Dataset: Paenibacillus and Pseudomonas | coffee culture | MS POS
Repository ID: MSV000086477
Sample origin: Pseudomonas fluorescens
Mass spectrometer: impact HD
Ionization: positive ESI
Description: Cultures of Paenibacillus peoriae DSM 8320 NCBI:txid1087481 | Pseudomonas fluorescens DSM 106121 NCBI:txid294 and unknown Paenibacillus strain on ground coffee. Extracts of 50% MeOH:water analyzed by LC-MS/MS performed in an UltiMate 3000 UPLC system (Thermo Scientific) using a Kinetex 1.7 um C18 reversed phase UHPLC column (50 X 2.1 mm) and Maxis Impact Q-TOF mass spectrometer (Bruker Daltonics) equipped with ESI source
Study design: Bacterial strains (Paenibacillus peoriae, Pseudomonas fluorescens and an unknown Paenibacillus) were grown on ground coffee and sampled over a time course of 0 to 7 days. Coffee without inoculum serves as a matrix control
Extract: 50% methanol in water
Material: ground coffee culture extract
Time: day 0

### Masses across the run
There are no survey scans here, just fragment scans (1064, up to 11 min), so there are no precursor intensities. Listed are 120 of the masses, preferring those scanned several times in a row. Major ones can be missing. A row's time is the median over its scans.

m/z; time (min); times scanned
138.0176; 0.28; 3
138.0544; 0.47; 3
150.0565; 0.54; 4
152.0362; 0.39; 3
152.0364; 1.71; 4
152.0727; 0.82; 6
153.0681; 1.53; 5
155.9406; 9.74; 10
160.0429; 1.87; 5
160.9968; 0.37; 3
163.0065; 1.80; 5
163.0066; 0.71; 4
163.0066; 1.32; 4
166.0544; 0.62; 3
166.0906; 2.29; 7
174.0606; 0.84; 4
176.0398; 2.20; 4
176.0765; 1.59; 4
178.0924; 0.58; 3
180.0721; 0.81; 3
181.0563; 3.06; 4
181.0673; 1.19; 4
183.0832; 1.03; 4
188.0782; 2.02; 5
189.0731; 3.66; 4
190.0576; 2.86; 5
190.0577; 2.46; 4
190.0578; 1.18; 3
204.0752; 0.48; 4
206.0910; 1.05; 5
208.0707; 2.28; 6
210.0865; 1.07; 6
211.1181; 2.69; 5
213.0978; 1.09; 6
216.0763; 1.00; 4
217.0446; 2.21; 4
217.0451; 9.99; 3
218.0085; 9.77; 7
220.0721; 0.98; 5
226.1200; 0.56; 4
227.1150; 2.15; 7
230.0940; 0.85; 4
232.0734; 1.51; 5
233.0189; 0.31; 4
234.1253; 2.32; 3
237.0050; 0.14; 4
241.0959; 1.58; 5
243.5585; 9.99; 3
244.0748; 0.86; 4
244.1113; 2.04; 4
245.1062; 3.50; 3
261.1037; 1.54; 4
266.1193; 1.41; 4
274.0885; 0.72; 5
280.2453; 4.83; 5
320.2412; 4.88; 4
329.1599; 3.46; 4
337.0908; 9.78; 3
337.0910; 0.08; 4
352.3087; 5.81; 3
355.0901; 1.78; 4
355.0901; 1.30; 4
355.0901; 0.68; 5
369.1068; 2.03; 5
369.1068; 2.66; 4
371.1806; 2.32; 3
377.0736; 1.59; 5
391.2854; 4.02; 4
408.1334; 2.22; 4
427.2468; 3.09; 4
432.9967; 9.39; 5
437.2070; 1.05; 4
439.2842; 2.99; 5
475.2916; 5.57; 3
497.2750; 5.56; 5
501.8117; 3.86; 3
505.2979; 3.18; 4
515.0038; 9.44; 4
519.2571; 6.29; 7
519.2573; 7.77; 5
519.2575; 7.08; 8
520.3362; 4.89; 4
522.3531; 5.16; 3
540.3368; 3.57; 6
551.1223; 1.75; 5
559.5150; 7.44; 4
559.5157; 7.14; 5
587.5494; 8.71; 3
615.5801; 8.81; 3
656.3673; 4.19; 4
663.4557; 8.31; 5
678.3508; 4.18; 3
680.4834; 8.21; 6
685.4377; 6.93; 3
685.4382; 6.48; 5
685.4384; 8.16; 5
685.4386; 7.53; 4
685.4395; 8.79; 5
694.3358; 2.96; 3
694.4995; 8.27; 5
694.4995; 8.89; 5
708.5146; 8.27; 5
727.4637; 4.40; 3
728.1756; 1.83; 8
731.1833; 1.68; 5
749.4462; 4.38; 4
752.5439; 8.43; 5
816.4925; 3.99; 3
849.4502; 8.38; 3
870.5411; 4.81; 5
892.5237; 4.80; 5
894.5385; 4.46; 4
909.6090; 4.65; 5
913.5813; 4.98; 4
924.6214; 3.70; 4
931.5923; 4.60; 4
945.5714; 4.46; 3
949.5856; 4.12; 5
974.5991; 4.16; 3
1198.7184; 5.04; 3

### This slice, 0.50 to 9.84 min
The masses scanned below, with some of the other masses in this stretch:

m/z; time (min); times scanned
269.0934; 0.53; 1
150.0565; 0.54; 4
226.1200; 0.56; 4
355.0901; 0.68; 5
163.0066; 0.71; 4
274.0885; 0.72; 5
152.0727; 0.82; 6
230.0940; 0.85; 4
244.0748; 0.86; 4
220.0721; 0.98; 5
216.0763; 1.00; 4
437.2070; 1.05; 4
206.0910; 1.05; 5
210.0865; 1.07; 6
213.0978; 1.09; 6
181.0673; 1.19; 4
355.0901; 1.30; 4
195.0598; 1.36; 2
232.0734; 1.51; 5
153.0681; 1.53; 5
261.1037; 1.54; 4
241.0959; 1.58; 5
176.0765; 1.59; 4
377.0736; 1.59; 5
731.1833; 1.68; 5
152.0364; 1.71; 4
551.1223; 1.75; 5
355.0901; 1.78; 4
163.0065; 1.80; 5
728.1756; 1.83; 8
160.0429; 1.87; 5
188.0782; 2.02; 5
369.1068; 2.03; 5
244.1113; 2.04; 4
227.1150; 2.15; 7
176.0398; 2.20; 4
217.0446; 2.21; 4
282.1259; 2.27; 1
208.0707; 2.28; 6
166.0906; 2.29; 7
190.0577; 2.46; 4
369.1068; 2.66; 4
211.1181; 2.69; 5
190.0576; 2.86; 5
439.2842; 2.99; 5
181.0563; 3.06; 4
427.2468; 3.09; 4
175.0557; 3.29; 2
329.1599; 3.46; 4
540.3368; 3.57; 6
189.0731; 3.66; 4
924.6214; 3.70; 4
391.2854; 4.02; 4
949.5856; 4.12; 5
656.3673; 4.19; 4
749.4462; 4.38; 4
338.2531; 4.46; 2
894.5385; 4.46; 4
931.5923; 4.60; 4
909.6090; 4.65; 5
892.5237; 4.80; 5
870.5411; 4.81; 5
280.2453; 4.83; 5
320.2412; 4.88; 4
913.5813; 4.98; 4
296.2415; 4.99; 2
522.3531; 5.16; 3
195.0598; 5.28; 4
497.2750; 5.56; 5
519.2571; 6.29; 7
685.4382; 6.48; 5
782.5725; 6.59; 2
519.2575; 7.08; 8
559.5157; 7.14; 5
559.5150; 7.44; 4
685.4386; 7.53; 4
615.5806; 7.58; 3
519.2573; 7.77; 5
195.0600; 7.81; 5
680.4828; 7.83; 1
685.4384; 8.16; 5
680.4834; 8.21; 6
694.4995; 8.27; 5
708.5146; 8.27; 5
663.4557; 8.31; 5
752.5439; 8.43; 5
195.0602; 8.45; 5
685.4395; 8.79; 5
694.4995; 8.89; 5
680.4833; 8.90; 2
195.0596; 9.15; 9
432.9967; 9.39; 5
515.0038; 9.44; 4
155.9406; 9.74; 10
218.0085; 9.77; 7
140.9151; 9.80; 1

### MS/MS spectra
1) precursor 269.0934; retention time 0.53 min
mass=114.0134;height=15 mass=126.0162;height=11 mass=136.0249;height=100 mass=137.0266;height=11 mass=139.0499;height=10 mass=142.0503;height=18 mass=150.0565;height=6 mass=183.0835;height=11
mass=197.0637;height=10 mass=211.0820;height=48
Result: By mass alone: 139.0499 C6H7N2O2+. No formula scored well. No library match.

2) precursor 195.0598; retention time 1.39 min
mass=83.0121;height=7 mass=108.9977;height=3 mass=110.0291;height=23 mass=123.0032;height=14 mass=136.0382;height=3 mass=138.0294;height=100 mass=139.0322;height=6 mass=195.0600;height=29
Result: No formula scored well. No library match.

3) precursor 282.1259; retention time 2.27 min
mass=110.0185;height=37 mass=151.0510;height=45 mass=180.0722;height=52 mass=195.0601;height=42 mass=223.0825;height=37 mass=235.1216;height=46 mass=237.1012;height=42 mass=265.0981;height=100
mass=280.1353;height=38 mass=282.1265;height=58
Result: Neutral losses: NH3 to 265.0981. No formula scored well. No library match.

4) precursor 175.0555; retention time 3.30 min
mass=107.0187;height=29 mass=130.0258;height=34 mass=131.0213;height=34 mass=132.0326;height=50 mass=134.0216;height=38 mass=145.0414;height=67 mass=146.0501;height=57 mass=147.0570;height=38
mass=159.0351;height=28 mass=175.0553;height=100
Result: No formula scored well. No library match.

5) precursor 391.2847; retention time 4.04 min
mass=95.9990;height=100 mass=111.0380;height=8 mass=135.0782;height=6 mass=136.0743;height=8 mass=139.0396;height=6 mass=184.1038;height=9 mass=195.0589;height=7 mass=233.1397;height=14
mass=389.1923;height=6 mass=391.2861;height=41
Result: By mass alone: 139.0396 C7H7O3+. No formula scored well. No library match.

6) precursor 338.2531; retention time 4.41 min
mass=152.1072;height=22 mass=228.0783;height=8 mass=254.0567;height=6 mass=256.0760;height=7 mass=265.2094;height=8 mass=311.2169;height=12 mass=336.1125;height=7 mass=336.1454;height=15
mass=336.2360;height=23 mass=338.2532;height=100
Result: Ion formula probably C20H36NOS+.

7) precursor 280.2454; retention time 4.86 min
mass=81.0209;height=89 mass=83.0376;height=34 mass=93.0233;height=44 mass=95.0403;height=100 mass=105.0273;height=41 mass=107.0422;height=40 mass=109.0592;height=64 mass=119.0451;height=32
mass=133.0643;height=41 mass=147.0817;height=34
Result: No formula scored well. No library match.

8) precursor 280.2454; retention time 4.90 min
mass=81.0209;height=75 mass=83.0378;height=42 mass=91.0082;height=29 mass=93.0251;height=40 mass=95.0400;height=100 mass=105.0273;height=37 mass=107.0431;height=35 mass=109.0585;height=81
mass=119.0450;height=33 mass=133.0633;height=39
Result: No formula scored well. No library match.

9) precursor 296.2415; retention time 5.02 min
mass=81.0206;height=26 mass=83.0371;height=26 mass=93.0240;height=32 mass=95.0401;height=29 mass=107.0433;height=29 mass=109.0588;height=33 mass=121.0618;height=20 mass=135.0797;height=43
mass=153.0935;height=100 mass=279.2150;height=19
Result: Neutral losses: NH3 to 279.2150. No formula scored well. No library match.

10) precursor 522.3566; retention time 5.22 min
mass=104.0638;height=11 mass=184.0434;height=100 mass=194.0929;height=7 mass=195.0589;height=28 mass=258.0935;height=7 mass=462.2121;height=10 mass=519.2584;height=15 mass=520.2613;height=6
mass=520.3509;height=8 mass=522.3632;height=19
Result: Ion formula probably C26H53NO7P+. Confidence 0.60.
Peaks: 194.0929 C7H17NO3P+

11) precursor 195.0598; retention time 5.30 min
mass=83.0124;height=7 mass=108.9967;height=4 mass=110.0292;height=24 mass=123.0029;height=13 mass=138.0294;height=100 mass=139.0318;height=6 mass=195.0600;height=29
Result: No formula scored well. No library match.

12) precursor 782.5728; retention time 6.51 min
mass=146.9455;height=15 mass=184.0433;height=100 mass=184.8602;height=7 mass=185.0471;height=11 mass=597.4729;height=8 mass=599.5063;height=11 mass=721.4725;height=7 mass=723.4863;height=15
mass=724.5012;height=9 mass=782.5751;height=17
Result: A weak lead: PC 36:4, C44H80NO8P, [M+H]+. Confidence 0.51.

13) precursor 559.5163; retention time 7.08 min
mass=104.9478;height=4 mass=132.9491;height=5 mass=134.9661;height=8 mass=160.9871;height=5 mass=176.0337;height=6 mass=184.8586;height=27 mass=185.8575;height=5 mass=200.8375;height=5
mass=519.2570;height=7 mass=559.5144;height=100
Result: Likely inorganic or metal-containing ion. A better scan would help confirm this. Confidence 0.73.

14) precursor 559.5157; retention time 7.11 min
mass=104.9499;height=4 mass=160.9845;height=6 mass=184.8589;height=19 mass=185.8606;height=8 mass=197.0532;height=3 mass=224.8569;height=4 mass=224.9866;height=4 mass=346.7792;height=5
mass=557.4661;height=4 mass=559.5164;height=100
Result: Likely inorganic or metal-containing ion. A better scan would help confirm this. Confidence 0.78.

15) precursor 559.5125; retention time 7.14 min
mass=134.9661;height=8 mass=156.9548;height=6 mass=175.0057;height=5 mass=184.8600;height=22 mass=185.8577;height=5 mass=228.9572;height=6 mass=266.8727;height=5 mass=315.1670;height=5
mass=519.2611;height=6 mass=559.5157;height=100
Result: Likely inorganic or metal-containing ion. A better scan would help confirm this. Confidence 0.52.

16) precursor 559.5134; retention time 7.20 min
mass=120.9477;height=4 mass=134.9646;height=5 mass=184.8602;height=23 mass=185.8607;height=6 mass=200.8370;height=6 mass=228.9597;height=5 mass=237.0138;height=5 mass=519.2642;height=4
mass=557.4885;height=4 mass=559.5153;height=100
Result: Likely inorganic or metal-containing ion. A better scan would help confirm this. Confidence 0.58.

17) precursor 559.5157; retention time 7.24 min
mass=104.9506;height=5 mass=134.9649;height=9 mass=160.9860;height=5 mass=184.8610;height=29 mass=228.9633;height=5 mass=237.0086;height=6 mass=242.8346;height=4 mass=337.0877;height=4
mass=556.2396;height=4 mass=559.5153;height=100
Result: Likely inorganic or metal-containing ion. A better scan would help confirm this. Confidence 0.78.

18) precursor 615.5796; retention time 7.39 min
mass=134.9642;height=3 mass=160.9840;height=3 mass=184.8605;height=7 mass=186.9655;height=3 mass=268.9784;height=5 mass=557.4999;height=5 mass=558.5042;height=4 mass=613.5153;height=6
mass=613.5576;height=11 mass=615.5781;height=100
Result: Likely inorganic or metal-containing ion. A better scan would help confirm this. Confidence 0.68.

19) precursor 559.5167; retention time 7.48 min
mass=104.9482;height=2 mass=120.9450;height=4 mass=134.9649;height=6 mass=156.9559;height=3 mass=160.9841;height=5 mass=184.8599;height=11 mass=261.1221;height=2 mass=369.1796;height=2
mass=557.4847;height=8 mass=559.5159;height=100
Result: Likely inorganic or metal-containing ion. A better scan would help confirm this. Confidence 0.74.

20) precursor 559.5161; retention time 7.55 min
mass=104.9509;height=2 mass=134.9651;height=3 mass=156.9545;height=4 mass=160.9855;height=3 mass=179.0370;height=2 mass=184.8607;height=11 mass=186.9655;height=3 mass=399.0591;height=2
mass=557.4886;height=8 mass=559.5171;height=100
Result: Likely inorganic or metal-containing ion. A better scan would help confirm this. Confidence 0.68.

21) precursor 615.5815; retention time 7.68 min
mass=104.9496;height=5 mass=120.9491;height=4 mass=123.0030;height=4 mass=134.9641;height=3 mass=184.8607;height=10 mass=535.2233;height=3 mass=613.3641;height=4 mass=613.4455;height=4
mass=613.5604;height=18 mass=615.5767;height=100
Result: Likely inorganic or metal-containing ion. A better scan would help confirm this. Confidence 0.78.

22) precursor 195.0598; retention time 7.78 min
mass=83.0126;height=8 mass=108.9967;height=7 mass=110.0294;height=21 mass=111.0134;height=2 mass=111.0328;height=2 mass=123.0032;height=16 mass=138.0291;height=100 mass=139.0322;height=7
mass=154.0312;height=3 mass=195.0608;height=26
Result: By mass alone: 138.0291 C5H4N3O2+. No formula scored well. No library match.

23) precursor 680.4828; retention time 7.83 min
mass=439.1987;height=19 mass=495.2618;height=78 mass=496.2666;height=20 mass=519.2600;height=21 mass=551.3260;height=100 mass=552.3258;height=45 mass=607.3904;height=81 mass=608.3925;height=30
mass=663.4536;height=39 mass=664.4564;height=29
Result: Ion formula probably C42H67NO4P+. Confidence 0.86.
Peaks: 663.4536 C42H64O4P+ (NH3 lost); 607.3904 C38H56O4P+ (C4H11N lost); 552.3258 C33H47NO4P+; 551.3260 C34H48O4P+

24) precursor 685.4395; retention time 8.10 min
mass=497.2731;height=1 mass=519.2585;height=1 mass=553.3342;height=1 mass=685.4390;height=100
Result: Ion formula probably C42H63NaO4P+. This ion alone may not settle the call.

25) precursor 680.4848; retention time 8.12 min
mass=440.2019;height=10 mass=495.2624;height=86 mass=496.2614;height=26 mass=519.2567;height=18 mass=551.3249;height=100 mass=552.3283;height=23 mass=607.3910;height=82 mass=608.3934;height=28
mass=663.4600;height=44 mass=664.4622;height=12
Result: Ion formula probably C42H67NO4P+. Confidence 0.75.
Peaks: 607.3910 C38H56O4P+ (C4H11N lost); 551.3249 C34H48O4P+; 496.2614 C29H39NO4P+; 495.2624 C30H40O4P+

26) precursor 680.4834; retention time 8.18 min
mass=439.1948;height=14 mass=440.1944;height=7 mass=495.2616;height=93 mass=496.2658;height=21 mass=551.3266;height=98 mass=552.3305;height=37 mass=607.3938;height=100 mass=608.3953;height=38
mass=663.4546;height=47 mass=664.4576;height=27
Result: [M+NH4]+ of C42H63O4P; probably Tris(2,4-di-tert-butylphenyl)phosphate, CC(C)(C)c1ccc(OP(=O)(Oc2ccc(C(C)(C)C)cc2C(C)(C)C)Oc2ccc(C(C)(C)C)cc2C(C)(C)C)c(C(C)(C)C)c1 or a near isomer. Confidence 0.75.
Peaks: 664.4576 C42H65O4P+•; 663.4546 C42H64O4P+ (NH3 lost); 607.3938 C38H56O4P+ (C4H11N lost); 551.3266 C34H48O4P+
Ranked candidates for C42H63O4P [M+NH4]+: Tris(2,4-di-tert-butylphenyl)phosphate, CC(C)(C)c1ccc(OP(=O)(Oc2ccc(C(C)(C)C)cc2C(C)(C)C)Oc2ccc(C(C)(C)C)cc2C(C)(C)C)c(C(C)(C)C)c1, p=0.50; other, p=0.50

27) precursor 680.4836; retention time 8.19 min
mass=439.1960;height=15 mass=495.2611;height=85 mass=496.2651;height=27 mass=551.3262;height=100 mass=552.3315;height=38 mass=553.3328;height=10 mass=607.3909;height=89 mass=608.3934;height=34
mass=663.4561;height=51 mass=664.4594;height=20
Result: Tentatively Tris(2,4-di-tert-butylphenyl)phosphate, CC(C)(C)c1ccc(OP(=O)(Oc2ccc(C(C)(C)C)cc2C(C)(C)C)Oc2ccc(C(C)(C)C)cc2C(C)(C)C)c(C(C)(C)C)c1 (C42H63O4P, [M+NH4]+). Confidence 0.69.
Peaks: 663.4561 C42H64O4P+ (NH3 lost); 607.3909 C38H56O4P+ (C4H11N lost); 551.3262 C34H48O4P+
Ranked candidates for C42H63O4P [M+NH4]+: Tris(2,4-di-tert-butylphenyl)phosphate, CC(C)(C)c1ccc(OP(=O)(Oc2ccc(C(C)(C)C)cc2C(C)(C)C)Oc2ccc(C(C)(C)C)cc2C(C)(C)C)c(C(C)(C)C)c1, p=0.69; other, p=0.31

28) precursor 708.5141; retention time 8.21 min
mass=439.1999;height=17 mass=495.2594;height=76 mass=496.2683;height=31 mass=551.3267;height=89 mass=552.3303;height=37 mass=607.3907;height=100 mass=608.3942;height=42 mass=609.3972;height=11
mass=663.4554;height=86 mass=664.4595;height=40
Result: Neutral losses: C2H7N to 663.4554. Tentative formulas, best first: C37H76NO7P2+ 0.13. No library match.

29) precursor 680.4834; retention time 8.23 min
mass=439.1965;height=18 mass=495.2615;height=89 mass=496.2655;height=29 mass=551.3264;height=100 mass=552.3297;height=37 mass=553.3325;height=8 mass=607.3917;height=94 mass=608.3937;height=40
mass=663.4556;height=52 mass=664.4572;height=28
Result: [M+NH4]+ of C42H63O4P; probably Tris(2,4-di-tert-butylphenyl)phosphate, CC(C)(C)c1ccc(OP(=O)(Oc2ccc(C(C)(C)C)cc2C(C)(C)C)Oc2ccc(C(C)(C)C)cc2C(C)(C)C)c(C(C)(C)C)c1 or a near isomer. Confidence 0.75. Class: Organic phosphoric acids and derivatives.
Peaks: 664.4572 C42H65O4P+•; 663.4556 C42H64O4P+ (NH3 lost); 607.3917 C38H56O4P+ (C4H11N lost); 551.3264 C34H48O4P+
Ranked candidates for C42H63O4P [M+NH4]+: Tris(2,4-di-tert-butylphenyl)phosphate, CC(C)(C)c1ccc(OP(=O)(Oc2ccc(C(C)(C)C)cc2C(C)(C)C)Oc2ccc(C(C)(C)C)cc2C(C)(C)C)c(C(C)(C)C)c1, p=0.50; other, p=0.50

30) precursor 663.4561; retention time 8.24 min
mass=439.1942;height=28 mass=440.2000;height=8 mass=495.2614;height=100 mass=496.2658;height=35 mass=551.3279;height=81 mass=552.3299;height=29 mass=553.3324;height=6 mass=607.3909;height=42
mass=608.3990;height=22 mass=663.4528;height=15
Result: Ion formula probably C42H64O4P+. This ion alone may not settle the call.

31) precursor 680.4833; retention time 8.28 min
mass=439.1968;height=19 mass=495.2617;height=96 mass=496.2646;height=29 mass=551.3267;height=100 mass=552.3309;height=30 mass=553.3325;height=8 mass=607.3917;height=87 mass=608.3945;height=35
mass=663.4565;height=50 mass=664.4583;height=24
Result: Tentatively Tris(2,4-di-tert-butylphenyl)phosphate, CC(C)(C)c1ccc(OP(=O)(Oc2ccc(C(C)(C)C)cc2C(C)(C)C)Oc2ccc(C(C)(C)C)cc2C(C)(C)C)c(C(C)(C)C)c1 (C42H63O4P, [M+NH4]+). Confidence 0.68.
Peaks: 663.4565 C42H64O4P+ (NH3 lost); 607.3917 C38H56O4P+ (C4H11N lost); 551.3267 C34H48O4P+
Ranked candidates for C42H63O4P [M+NH4]+: Tris(2,4-di-tert-butylphenyl)phosphate, CC(C)(C)c1ccc(OP(=O)(Oc2ccc(C(C)(C)C)cc2C(C)(C)C)Oc2ccc(C(C)(C)C)cc2C(C)(C)C)c(C(C)(C)C)c1, p=0.68; tris(3,5-ditert-butylphenyl) phosphate, CC(C)(C)c1cc(OP(=O)(Oc2cc(C(C)(C)C)cc(C(C)(C)C)c2)Oc2cc(C(C)(C)C)cc(C(C)(C)C)c2)cc(C(C)(C)C)c1, p=0.04; other, p=0.28

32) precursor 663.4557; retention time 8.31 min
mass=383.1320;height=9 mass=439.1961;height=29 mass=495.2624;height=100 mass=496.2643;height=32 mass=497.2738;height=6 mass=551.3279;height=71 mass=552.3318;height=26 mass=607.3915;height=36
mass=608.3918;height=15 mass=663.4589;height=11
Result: [M+H]+ of C42H63O4P, probably Tris(2,4-di-tert-butylphenyl)phosphate, CC(C)(C)c1ccc(OP(=O)(Oc2ccc(C(C)(C)C)cc2C(C)(C)C)Oc2ccc(C(C)(C)C)cc2C(C)(C)C)c(C(C)(C)C)c1. Confidence 0.84. Class: Organic phosphoric acids and derivatives.
Peaks: 663.4589 C42H64O4P+ (precursor); 607.3915 C38H56O4P+ (C4H8 lost); 551.3279 C34H48O4P+; 495.2624 C30H40O4P+
Ranked candidates for C42H63O4P [M+H]+: Tris(2,4-di-tert-butylphenyl)phosphate, CC(C)(C)c1ccc(OP(=O)(Oc2ccc(C(C)(C)C)cc2C(C)(C)C)Oc2ccc(C(C)(C)C)cc2C(C)(C)C)c(C(C)(C)C)c1, p=0.84; other, p=0.16

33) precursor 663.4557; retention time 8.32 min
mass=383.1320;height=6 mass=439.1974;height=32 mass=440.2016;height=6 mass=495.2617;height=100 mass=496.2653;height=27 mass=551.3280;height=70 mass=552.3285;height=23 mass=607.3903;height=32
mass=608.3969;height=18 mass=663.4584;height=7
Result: Ion formula probably C42H64O4P+. This ion alone may not settle the call.

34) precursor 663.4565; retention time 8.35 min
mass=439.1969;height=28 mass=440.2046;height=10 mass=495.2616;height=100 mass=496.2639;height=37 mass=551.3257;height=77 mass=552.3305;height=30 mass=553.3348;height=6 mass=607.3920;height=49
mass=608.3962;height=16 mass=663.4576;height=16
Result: Ion formula probably C42H64O4P+. This ion alone may not settle the call.

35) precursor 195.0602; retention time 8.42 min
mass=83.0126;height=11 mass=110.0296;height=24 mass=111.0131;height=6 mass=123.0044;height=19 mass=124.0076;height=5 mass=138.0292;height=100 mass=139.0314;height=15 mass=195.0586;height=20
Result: By mass alone: 138.0292 C5H4N3O2+. No formula scored well. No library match.

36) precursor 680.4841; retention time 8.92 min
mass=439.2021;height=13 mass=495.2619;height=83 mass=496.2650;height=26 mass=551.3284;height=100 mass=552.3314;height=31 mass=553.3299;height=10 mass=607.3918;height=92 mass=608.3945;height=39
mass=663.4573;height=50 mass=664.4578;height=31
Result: [M+NH4]+ of C42H63O4P; probably Tris(2,4-di-tert-butylphenyl)phosphate, CC(C)(C)c1ccc(OP(=O)(Oc2ccc(C(C)(C)C)cc2C(C)(C)C)Oc2ccc(C(C)(C)C)cc2C(C)(C)C)c(C(C)(C)C)c1 or a near isomer. Confidence 0.86.
Peaks: 664.4578 C42H65O4P+•; 663.4573 C42H64O4P+ (NH3 lost); 607.3918 C38H56O4P+ (C4H11N lost); 553.3299 C33H48NO4P+•; 551.3284 C34H48O4P+; 439.2021 C26H32O4P+
Ranked candidates for C42H63O4P [M+NH4]+: Tris(2,4-di-tert-butylphenyl)phosphate, CC(C)(C)c1ccc(OP(=O)(Oc2ccc(C(C)(C)C)cc2C(C)(C)C)Oc2ccc(C(C)(C)C)cc2C(C)(C)C)c(C(C)(C)C)c1, p=0.40; other, p=0.60

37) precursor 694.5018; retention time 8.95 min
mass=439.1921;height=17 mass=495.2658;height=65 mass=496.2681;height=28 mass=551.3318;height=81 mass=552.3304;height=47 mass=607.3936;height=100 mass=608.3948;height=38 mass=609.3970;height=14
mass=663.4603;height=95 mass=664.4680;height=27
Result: Neutral losses: CH5N to 663.4603. Tentative formulas, best first: C36H73NO9P+ 0.27. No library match.

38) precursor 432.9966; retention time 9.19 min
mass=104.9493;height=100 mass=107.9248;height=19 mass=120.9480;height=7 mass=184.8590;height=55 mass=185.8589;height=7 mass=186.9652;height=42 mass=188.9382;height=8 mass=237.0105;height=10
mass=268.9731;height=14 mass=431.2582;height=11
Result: Likely inorganic or metal-containing ion. Confidence 0.80.

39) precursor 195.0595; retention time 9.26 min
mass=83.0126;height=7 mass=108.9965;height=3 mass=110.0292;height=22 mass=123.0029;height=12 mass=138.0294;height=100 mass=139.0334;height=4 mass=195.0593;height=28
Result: No formula scored well. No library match.

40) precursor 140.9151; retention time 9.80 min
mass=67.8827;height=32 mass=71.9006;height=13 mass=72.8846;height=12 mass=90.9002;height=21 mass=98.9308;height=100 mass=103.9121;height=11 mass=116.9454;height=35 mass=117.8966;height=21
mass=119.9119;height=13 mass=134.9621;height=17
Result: Likely inorganic or metal-containing ion. Confidence 0.80.

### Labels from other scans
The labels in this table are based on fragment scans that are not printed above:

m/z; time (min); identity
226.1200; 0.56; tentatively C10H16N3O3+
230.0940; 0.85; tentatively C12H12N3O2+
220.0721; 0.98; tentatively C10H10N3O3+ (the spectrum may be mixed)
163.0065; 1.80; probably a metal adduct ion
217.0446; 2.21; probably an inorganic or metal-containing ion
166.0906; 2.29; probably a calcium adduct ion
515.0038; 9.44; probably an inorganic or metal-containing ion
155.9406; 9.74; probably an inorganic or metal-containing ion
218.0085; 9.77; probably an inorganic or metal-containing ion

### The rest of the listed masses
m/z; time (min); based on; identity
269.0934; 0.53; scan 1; unknown
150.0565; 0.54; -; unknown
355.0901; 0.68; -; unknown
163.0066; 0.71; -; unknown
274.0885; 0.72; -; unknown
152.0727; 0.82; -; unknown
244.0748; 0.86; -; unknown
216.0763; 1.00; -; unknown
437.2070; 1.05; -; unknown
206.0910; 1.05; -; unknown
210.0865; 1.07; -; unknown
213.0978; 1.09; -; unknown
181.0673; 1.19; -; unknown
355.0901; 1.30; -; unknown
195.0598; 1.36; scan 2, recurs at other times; unknown (perhaps background, or a peak's tail)
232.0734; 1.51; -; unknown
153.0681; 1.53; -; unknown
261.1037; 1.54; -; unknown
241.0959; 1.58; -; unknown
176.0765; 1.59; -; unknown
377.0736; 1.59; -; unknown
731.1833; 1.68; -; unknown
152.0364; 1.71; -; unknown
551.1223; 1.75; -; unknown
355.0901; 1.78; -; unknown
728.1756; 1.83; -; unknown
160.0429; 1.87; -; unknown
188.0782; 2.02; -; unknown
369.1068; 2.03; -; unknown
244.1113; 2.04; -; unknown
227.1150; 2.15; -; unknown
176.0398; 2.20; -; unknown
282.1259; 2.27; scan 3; unknown
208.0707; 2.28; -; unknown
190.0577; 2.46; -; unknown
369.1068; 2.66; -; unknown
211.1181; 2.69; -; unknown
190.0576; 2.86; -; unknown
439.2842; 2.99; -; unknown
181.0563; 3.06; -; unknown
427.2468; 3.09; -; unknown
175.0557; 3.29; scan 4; unknown
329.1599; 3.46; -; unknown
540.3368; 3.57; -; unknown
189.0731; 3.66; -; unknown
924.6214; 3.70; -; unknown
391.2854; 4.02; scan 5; unknown
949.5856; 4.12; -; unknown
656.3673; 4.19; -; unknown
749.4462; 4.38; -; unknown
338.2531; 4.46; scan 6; tentatively C20H36NOS+
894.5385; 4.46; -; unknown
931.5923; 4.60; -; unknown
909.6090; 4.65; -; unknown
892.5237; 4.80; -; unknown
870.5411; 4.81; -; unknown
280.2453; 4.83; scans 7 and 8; unknown
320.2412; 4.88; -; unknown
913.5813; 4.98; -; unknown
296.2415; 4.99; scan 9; unknown
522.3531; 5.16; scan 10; tentatively C26H53NO7P+
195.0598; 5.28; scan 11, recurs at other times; unknown (perhaps background, or a peak's tail)
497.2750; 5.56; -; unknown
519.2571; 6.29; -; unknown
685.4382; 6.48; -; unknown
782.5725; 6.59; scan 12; tentatively PC 36:4, C44H80NO8P [M+H]+
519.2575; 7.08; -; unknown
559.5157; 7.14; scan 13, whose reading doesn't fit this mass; unknown
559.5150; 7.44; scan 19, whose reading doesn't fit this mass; unknown
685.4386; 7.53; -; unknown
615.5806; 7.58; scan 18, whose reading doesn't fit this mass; unknown
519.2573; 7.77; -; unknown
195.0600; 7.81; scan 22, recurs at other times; unknown (perhaps background, or a peak's tail)
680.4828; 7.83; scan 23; tentatively C42H67NO4P+
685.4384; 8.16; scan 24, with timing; probably [M+Na]+ of the molecule that gives 680.4834 (likely Tris(2,4-di-tert-butylphenyl)phosphate or an isomer), usually a lab contaminant
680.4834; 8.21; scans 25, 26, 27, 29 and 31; likely Tris(2,4-di-tert-butylphenyl)phosphate or an isomer, C42H63O4P [M+NH4]+, usually a lab contaminant
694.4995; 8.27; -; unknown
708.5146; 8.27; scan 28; unknown
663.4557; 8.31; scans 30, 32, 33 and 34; likely Tris(2,4-di-tert-butylphenyl)phosphate, C42H63O4P [M+H]+, usually a lab contaminant
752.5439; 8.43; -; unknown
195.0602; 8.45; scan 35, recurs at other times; unknown (perhaps background, or a peak's tail)
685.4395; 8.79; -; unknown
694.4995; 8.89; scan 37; unknown
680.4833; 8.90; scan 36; likely Tris(2,4-di-tert-butylphenyl)phosphate or an isomer, C42H63O4P [M+NH4]+, usually a lab contaminant
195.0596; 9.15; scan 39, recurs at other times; unknown (perhaps background, or a peak's tail)
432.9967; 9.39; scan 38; probably an inorganic or metal-containing ion
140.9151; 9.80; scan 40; probably an inorganic or metal-containing ion

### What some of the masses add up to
- At 8.21 min, 2 masses probably come from one molecule, likely Tris(2,4-di-tert-butylphenyl)phosphate or an isomer (C42H63O4P), usually a lab contaminant: 680.4834 [M+NH4]+ and 685.4384 [M+Na]+.